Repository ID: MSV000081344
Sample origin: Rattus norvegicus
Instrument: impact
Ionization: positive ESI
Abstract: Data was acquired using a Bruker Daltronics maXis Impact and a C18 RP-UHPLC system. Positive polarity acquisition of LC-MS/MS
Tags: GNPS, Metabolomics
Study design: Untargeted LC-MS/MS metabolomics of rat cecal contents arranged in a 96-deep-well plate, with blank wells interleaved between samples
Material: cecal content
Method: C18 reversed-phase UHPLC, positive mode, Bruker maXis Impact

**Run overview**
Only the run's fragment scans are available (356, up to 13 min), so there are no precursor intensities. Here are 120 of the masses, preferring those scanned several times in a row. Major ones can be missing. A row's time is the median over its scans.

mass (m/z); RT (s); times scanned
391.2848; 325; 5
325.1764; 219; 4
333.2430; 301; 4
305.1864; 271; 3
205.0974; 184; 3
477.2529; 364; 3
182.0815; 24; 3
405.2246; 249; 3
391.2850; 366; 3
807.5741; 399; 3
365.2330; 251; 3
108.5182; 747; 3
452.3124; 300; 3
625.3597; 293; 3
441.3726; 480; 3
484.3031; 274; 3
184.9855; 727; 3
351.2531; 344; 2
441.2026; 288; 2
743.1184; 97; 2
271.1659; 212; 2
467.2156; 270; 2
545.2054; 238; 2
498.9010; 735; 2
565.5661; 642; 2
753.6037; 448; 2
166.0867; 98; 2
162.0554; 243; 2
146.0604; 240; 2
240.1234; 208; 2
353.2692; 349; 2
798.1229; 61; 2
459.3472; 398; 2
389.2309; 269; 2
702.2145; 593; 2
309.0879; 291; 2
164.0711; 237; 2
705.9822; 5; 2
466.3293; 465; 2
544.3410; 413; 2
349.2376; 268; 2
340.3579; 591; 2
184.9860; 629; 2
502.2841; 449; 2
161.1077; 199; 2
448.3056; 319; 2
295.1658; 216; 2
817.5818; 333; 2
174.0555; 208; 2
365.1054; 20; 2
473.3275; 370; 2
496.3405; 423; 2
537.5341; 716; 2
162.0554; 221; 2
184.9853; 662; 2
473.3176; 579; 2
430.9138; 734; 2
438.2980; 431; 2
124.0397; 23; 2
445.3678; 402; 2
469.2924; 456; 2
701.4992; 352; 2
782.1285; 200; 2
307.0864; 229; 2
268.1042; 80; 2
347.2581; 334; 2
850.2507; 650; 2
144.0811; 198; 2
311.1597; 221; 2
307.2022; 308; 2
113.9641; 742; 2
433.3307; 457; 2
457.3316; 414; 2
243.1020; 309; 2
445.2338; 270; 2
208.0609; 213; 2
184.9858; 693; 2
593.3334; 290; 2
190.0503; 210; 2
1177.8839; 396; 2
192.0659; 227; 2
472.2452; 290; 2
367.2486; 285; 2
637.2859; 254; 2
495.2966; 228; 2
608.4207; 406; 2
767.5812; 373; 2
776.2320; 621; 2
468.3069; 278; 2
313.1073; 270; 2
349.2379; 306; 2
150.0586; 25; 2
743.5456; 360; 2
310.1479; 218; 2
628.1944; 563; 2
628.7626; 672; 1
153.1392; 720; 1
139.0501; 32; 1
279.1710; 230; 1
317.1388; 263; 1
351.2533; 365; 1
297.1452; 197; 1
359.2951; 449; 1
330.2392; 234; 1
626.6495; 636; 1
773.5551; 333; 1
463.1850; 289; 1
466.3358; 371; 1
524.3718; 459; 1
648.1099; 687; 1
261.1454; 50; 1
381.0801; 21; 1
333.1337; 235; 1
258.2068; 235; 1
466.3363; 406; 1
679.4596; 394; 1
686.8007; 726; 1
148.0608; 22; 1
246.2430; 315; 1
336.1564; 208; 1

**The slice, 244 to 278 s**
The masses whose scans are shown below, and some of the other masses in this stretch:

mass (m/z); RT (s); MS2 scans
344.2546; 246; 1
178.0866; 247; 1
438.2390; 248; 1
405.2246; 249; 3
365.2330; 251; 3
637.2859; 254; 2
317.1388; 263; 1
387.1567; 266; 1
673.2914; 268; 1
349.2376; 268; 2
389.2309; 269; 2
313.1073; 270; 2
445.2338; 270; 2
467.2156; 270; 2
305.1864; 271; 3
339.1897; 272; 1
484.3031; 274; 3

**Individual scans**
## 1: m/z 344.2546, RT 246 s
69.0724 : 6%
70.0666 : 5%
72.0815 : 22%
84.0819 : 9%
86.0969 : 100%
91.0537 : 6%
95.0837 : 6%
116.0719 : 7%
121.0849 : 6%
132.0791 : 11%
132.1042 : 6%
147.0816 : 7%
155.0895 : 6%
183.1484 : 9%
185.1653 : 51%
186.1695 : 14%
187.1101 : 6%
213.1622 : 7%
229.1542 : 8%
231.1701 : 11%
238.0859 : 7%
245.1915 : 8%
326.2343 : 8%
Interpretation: Likely formula C17H33N3O4 ([M+H]+, ion C17H34N3O4+). Class: Polypeptides.
Possible structures for C17H33N3O4 [M+H]+ (probability):
6% Val-Ile-Ile, CCC(C)C(NC(=O)C(NC(=O)C(N)C(C)C)C(C)CC)C(=O)O
4% Val-Ile-Leu, CCC(C)C(NC(=O)C(N)C(C)C)C(=O)NC(CC(C)C)C(=O)O
3% Val-Leu-Ile, CCC(C)C(NC(=O)C(CC(C)C)NC(=O)C(N)C(C)C)C(=O)O
87% other
Peak assignments:
231.1701: C11H23N2O3+
229.1542: C11H21N2O3+
185.1653: C10H21N2O+
147.0816: C10H11O+
91.0537: C7H7+
86.0969: C5H12N+
84.0819: C5H10N+
72.0815: C4H10N+

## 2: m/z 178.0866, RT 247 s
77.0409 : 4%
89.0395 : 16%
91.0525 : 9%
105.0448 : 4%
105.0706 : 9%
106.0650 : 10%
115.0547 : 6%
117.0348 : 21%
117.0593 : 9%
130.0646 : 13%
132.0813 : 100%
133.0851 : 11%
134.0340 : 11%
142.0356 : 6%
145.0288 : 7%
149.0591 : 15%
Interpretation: Ion formula probably C10H12NO2+. This spectrum alone may not be enough to confirm it.
Possible structures for C10H11NO2 [M+H]+ (probability):
28% 1,2,3,4-tetrahydroquinoline-2-carboxylic acid, O=C(O)C1CCc2ccccc2N1
3% 1,2,3,4-tetrahydroquinolin-2-yl formate, O=COC1CCc2ccccc2N1
69% other
Peak assignments:
149.0591: C9H9O2+
132.0813: C9H10N+
130.0646: C9H8N+
115.0547: C9H7+
106.0650: C7H8N+
105.0706: C8H9+
89.0395: C7H5+

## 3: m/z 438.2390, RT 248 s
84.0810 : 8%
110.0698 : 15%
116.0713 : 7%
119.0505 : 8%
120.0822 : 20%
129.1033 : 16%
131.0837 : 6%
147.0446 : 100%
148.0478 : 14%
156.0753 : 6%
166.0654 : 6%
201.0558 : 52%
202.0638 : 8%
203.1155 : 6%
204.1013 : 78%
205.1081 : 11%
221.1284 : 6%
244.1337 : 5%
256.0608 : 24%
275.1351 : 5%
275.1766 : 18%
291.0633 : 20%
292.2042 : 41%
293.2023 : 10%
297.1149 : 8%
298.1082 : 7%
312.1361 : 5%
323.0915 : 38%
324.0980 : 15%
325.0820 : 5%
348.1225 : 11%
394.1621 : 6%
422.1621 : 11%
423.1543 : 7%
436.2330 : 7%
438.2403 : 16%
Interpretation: Likely Dicoumaroyl Spermidine, O=C(C=Cc1ccc(O)cc1)NCCCCNCCCNC(=O)C=Cc1ccc(O)cc1 or a close isomer (C25H31N3O4, [M+H]+).
Possible structures for C25H31N3O4 [M+H]+ (probability):
39% Dicoumaroyl Spermidine, O=C(C=Cc1ccc(O)cc1)NCCCCNCCCNC(=O)C=Cc1ccc(O)cc1
10% O=C1CC(c2ccc(O)cc2)NCCCN(C(=O)C=Cc2ccc(O)cc2)CCCCN1
51% other
Peak assignments:
324.0980: C17H14N3O4+
298.1082: C17H16NO4+
293.2023: C20H25N2+
292.2042: C18H28O3+•
275.1766: C16H23N2O2+
256.0608: C14H10NO4+
244.1337: C15H18NO2+
221.1284: C12H17N2O2+
204.1013: C12H14NO2+
201.0558: C12H9O3+
166.0654: C12H8N+
147.0446: C9H7O2+
129.1033: C6H13N2O+
116.0713: C5H10NO2+
84.0810: C5H10N+

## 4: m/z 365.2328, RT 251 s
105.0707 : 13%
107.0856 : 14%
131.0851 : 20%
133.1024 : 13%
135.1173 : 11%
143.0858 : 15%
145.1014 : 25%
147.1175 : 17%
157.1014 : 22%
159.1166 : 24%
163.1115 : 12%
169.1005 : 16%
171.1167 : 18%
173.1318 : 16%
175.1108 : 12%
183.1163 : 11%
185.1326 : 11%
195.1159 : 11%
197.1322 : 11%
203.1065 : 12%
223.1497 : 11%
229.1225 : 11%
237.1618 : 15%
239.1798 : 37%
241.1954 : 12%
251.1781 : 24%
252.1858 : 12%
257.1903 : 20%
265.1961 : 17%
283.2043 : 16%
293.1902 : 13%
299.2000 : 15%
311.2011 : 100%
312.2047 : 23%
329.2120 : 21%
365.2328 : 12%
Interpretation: Likely formula C21H32O5 ([M+H]+, ion C21H33O5+).
Possible structures for C21H32O5 [M+H]+ (probability):
27% 3a,11b,21-Trihydroxy-20-oxo-5b-pregnan-18-al, CC12CCC(O)CC1CCC1C2C(O)CC2(C=O)C(C(=O)CO)CCC12
16% Tetrahydrocortisone, CC12CCC(O)CC1CCC1C2C(=O)CC2(C)C1CCC2(O)C(=O)CO
5% Tetrahydroaldosterone, CC12CCC(O)CC1CCC1C2C2CC3(C(O)O2)C(C(=O)CO)CCC13
52% other
Peak assignments:
365.2328: C21H33O5+ precursor
329.2120: C21H29O3+
311.2011: C21H27O2+
299.2000: C20H27O2+
293.1902: C21H25O+
265.1961: C20H25+
257.1903: C18H25O+
241.1954: C18H25+
239.1798: C18H23+
203.1065: C13H15O2+
197.1322: C15H17+
185.1326: C14H17+
183.1163: C14H15+
171.1167: C13H15+
163.1115: C11H15O+
159.1166: C12H15+
157.1014: C12H13+
147.1175: C11H15+
145.1014: C11H13+
143.0858: C11H11+
135.1173: C10H15+
131.0851: C10H11+
107.0856: C8H11+
105.0707: C8H9+

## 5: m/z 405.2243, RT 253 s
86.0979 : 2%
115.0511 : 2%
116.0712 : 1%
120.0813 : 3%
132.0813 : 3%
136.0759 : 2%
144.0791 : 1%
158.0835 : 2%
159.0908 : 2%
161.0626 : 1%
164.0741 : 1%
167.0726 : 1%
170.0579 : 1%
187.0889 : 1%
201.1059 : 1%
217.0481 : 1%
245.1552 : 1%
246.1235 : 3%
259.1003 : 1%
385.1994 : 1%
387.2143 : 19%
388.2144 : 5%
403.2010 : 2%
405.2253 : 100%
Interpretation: Neutral losses: H2O to 387.2143. Candidate ion formulas, none certain: C18H33N2O8+ 0.58. The first would be C18H32N2O8 as [M+H]+. Assuming C18H33N2O8+: peaks explained: 387.2143 C18H31N2O7+, 245.1552 C16H21O2+, 136.0759 C8H10NO+, 132.0813 C9H10N+, 120.0813 C8H10N+, 116.0712 C5H10NO2+, 115.0511 C4H7N2O2+. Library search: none.

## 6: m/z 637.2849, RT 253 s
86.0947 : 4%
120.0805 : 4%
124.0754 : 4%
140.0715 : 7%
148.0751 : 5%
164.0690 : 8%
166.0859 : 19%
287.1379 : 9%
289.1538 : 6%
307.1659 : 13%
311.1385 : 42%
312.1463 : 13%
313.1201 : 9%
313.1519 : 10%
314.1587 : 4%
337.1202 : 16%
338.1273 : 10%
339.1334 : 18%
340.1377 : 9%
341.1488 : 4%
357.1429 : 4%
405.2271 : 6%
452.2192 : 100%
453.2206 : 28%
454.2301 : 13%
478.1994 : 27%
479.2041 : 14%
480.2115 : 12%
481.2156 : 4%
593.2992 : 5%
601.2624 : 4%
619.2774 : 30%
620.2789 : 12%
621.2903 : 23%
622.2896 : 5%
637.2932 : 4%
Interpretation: Likely formula C33H40N4O9 ([M+H]+, ion C33H41N4O9+).
Possible structures for C33H40N4O9 [M+H]+ (probability):
6% CC1=C(CCC(=O)O)C(=Cc2[nH]c(CC3NC(=O)C(C(O)CO)=C3C)c(C)c2CCC(=O)O)N=C1C=C1NC(=O)C(C)=C1CCO (in silico)
4% Cc1c(C=O)[nH]c(Cc2[nH]c3c(c2C)C(=O)C(C(=O)O)C3c2[nH]c(CC3NC(=O)C(CO)C3C)c(C)c2CCC(=O)O)c1CCO (in silico)
90% other
Peak assignments:
637.2932: C33H41N4O9+ precursor
619.2774: C33H39N4O8+
593.2992: C32H41N4O7+
480.2115: C23H32N2O9+•
479.2041: C23H31N2O9+
478.1994: C26H28N3O6+
454.2301: C32H28N3+
452.2192: C25H30N3O5+
405.2271: C23H33O6+
339.1334: C19H19N2O4+
338.1273: C19H18N2O4+•
337.1202: C19H17N2O4+
313.1519: C13H21N4O5+
313.1201: C17H17N2O4+
312.1463: C18H20N2O3+•
311.1385: C18H19N2O3+
307.1659: C16H23N2O4+
166.0859: C9H12NO2+
148.0751: C9H10NO+
140.0715: C7H10NO2+
124.0754: C7H10NO+

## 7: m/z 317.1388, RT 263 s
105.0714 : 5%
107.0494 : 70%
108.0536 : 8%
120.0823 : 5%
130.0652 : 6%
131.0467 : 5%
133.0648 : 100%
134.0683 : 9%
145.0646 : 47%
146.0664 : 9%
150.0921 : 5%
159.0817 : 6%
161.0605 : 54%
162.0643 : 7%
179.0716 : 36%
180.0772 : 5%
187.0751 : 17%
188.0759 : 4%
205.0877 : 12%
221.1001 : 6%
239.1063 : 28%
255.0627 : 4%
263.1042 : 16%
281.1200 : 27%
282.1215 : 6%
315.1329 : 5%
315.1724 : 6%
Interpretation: Ion formula probably C18H21O5+. This ion alone may not settle the call.
Peak assignments:
239.1063: C16H15O2+
187.0751: C12H11O2+
179.0716: C10H11O3+
161.0605: C10H9O2+
145.0646: C10H9O+
133.0648: C9H9O+
107.0494: C7H7O+

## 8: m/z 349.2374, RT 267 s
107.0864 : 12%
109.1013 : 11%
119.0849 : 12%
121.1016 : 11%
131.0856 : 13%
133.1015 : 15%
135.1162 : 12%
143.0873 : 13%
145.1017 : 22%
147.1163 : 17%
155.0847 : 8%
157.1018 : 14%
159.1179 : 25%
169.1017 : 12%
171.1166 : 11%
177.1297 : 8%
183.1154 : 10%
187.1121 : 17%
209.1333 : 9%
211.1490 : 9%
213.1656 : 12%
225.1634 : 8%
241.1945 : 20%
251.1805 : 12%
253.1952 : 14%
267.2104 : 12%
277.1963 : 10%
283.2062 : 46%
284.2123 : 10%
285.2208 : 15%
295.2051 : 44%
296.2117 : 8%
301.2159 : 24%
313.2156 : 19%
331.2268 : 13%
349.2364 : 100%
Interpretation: [M+H]+ of C21H32O4; best candidate, uncertain: Alfadolone, CC12CC(=O)C3C(CCC4CC(O)CCC43C)C1CCC2C(=O)CO. Class: Steroids and steroid derivatives.
Possible structures for C21H32O4 [M+H]+ (probability):
64% Alfadolone, CC12CC(=O)C3C(CCC4CC(O)CCC43C)C1CCC2C(=O)CO
11% 17alpha,21-Dihydroxypregnenolone, CC12CCC(O)CC1=CCC1C2CCC2(C)C1CCC2(O)C(=O)CO
4% CC(=O)C1CCC2C3CCC4CC(O)CCC4(C)C3C3CC12C(O)O3
3% CC(=O)C1C(O)CC2C3CCC4CC(O)CCC4(C)C3CC(=O)C21C
18% other
Peak assignments:
349.2364: C21H33O4+ precursor
331.2268: C21H31O3+
313.2156: C21H29O2+
301.2159: C20H29O2+
295.2051: C21H27O+
285.2208: C20H29O+
283.2062: C20H27O+
277.1963: C21H25+
267.2104: C20H27+
253.1952: C19H25+
251.1805: C19H23+
241.1945: C18H25+
187.1121: C13H15O+
171.1166: C13H15+
169.1017: C13H13+
159.1179: C12H15+
157.1018: C12H13+
147.1163: C11H15+
145.1017: C11H13+
135.1162: C10H15+
133.1015: C10H13+
131.0856: C10H11+
121.1016: C9H13+
119.0849: C9H11+
109.1013: C8H13+
107.0864: C8H11+

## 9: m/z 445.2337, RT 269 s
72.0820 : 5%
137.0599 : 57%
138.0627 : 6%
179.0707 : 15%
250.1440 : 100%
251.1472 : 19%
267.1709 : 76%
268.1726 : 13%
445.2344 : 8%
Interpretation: [M+H]+ of C24H32N2O6; best candidate, uncertain: JBIR-94, COc1cc(CCC(=O)NCCCCNC(=O)CCc2ccc(O)c(OC)c2)ccc1O. Class: Phenols.
Possible structures for C24H32N2O6 [M+H]+ (probability):
67% JBIR-94, COc1cc(CCC(=O)NCCCCNC(=O)CCc2ccc(O)c(OC)c2)ccc1O
33% other
Peak assignments:
445.2344: C24H33N2O6+ precursor
267.1709: C14H23N2O3+
250.1440: C14H20NO3+
179.0707: C10H11O3+
137.0599: C8H9O2+

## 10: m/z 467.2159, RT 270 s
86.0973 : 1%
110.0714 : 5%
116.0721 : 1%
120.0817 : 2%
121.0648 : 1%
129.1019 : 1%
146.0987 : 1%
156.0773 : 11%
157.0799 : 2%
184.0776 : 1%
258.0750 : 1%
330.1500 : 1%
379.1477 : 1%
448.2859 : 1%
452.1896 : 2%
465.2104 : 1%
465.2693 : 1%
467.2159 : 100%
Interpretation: Comes out with scan 9, and together they fit one molecule, C24H32N2O6, as [M+H]+ there and [M+Na]+ here. That would make the ion C24H32N2NaO6+.

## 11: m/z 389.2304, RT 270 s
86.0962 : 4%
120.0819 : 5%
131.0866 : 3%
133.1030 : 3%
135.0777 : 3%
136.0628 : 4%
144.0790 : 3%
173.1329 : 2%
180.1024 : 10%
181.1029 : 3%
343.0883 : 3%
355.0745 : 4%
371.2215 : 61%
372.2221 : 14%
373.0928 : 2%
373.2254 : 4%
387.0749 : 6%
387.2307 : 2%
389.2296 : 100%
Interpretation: Likely Arbaprostil, CCCCCC(C)(O)C=CC1C(O)CC(=O)C1CC=CCCCC(=O)O (C21H34O5, [M+Na]+).
Possible structures for C21H34O5 [M+Na]+ (probability):
73% Arbaprostil, CCCCCC(C)(O)C=CC1C(O)CC(=O)C1CC=CCCCC(=O)O
27% other
Peak assignments:
389.2296: C21H34NaO5+ precursor
371.2215: C21H32NaO4+
173.1329: C13H17+
135.0777: C7H12NaO+
131.0866: C10H11+

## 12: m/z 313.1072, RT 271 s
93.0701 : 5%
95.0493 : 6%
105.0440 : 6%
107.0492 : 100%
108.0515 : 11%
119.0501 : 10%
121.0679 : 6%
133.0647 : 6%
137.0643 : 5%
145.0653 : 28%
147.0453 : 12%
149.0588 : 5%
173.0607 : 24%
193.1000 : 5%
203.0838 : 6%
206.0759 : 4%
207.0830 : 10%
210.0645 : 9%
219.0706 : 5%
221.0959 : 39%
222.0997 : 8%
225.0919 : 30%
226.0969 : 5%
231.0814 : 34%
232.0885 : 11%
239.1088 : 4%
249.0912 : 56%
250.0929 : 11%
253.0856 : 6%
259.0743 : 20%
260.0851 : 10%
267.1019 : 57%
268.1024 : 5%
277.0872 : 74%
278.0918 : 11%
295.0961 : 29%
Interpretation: Composition C18H17O5+; not identified further.
Peak assignments:
295.0961: C18H15O4+
277.0872: C18H13O3+
267.1019: C17H15O3+
253.0856: C16H13O3+
249.0912: C17H13O2+
232.0885: C17H12O+•
231.0814: C17H11O+
225.0919: C15H13O2+
221.0959: C16H13O+
173.0607: C11H9O2+
145.0653: C10H9O+
133.0647: C9H9O+
119.0501: C8H7O+
107.0492: C7H7O+
95.0493: C6H7O+
93.0701: C7H9+

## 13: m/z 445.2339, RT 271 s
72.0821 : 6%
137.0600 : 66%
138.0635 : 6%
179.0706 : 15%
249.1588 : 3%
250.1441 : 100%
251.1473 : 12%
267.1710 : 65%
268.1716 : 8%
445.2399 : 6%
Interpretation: [M+H]+ of C24H32N2O6; best candidate, uncertain: JBIR-94, COc1cc(CCC(=O)NCCCCNC(=O)CCc2ccc(O)c(OC)c2)ccc1O. Class: Phenols.
Possible structures for C24H32N2O6 [M+H]+ (probability):
69% JBIR-94, COc1cc(CCC(=O)NCCCCNC(=O)CCc2ccc(O)c(OC)c2)ccc1O
31% other
Peak assignments:
267.1710: C14H23N2O3+
250.1441: C14H20NO3+
179.0706: C10H11O3+
137.0600: C8H9O2+

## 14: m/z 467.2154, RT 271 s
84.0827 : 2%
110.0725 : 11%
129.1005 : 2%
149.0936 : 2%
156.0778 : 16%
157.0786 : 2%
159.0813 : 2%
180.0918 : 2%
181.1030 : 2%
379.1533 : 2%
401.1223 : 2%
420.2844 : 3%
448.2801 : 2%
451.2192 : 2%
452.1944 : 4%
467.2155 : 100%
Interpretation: Appears at about the same time as scan 9, and the two masses fit one molecule, C24H32N2O6, as [M+H]+ there and [M+Na]+ here. [M+Na]+ of C24H32N2O6; best candidate, uncertain: JBIR-94, COc1cc(CCC(=O)NCCCCNC(=O)CCc2ccc(O)c(OC)c2)ccc1O. Class: Phenols. This ion alone may not settle the call.
Peak assignments:
467.2155: C24H32N2NaO6+ precursor
452.1944: C23H29N2NaO6+•
159.0813: C11H11O+
156.0778: C9H11NNa+
149.0936: C8H14NaO+

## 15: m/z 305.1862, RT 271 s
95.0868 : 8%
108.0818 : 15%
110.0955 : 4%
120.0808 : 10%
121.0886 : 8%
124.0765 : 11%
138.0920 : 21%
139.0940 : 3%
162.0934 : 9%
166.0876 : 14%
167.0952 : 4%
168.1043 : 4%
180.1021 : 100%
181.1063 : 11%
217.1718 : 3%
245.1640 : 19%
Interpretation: Likely formula C17H24N2O3 ([M+H]+, ion C17H25N2O3+). A better scan would help confirm this.
Peak assignments:
180.1021: C10H14NO2+
138.0920: C8H12NO+
124.0765: C7H10NO+
120.0808: C8H10N+
108.0818: C7H10N+

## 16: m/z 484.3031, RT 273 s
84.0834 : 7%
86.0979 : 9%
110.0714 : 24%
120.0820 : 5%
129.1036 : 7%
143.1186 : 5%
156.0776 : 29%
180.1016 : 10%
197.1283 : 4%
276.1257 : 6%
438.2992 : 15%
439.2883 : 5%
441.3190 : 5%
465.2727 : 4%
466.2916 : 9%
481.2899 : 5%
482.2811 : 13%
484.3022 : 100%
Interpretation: Neutral losses: H2O to 466.2916, CH2O2 to 438.2992. Fragments with one fitting formula: 143.1186 C7H15N2O+, 110.0714 C5H8N3+. No confident formula. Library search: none.

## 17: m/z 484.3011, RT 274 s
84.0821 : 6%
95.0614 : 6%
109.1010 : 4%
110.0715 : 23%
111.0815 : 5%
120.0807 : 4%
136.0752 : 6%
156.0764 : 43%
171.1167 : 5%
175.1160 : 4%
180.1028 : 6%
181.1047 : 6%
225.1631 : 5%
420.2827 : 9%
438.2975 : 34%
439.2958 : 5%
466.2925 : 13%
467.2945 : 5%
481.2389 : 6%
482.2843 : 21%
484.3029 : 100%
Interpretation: Fragments with one fitting formula: 171.1167 C13H15+, 156.0764 C6H10N3O2+, 120.0807 C8H10N+, 110.0715 C5H8N3+, 109.1010 C8H13+. No confident formula. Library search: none.

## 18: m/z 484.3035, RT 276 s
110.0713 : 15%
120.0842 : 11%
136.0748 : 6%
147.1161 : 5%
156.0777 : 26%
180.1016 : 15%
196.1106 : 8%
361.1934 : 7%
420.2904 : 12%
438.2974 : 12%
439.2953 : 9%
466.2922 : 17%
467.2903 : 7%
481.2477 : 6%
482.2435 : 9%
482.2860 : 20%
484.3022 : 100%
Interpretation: Neutral losses: H2O to 466.2922, CH2O2 to 438.2974. Fragments with one fitting formula: 110.0713 C5H8N3+. Candidate ion formulas, none certain: C24H42N3O7+ 0.21. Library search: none.

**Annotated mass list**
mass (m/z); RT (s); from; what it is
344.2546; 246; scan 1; probably C17H33N3O4 [M+H]+
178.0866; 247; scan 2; tentatively C10H12NO2+
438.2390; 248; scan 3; likely Dicoumaroyl Spermidine or an isomer, C25H31N3O4 [M+H]+
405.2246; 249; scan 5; unknown
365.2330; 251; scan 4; probably C21H32O5 [M+H]+
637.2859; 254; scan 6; probably C33H40N4O9 [M+H]+
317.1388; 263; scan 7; tentatively C18H21O5+
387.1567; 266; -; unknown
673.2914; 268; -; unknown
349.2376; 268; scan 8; tentatively Alfadolone, C21H32O4 [M+H]+
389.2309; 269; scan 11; likely Arbaprostil, C21H34O5 [M+Na]+
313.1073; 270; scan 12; C18H17O5+
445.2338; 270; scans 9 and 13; tentatively JBIR-94, C24H32N2O6 [M+H]+
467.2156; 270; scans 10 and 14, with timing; probably [M+Na]+ of the molecule that gives 445.2338 (tentatively JBIR-94)
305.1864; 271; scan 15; probably C17H24N2O3 [M+H]+
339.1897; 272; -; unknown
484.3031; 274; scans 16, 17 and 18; unknown

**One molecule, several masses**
- At 270 s, 2 masses probably come from one molecule, tentatively JBIR-94 (C24H32N2O6): 445.2338 [M+H]+ and 467.2156 [M+Na]+.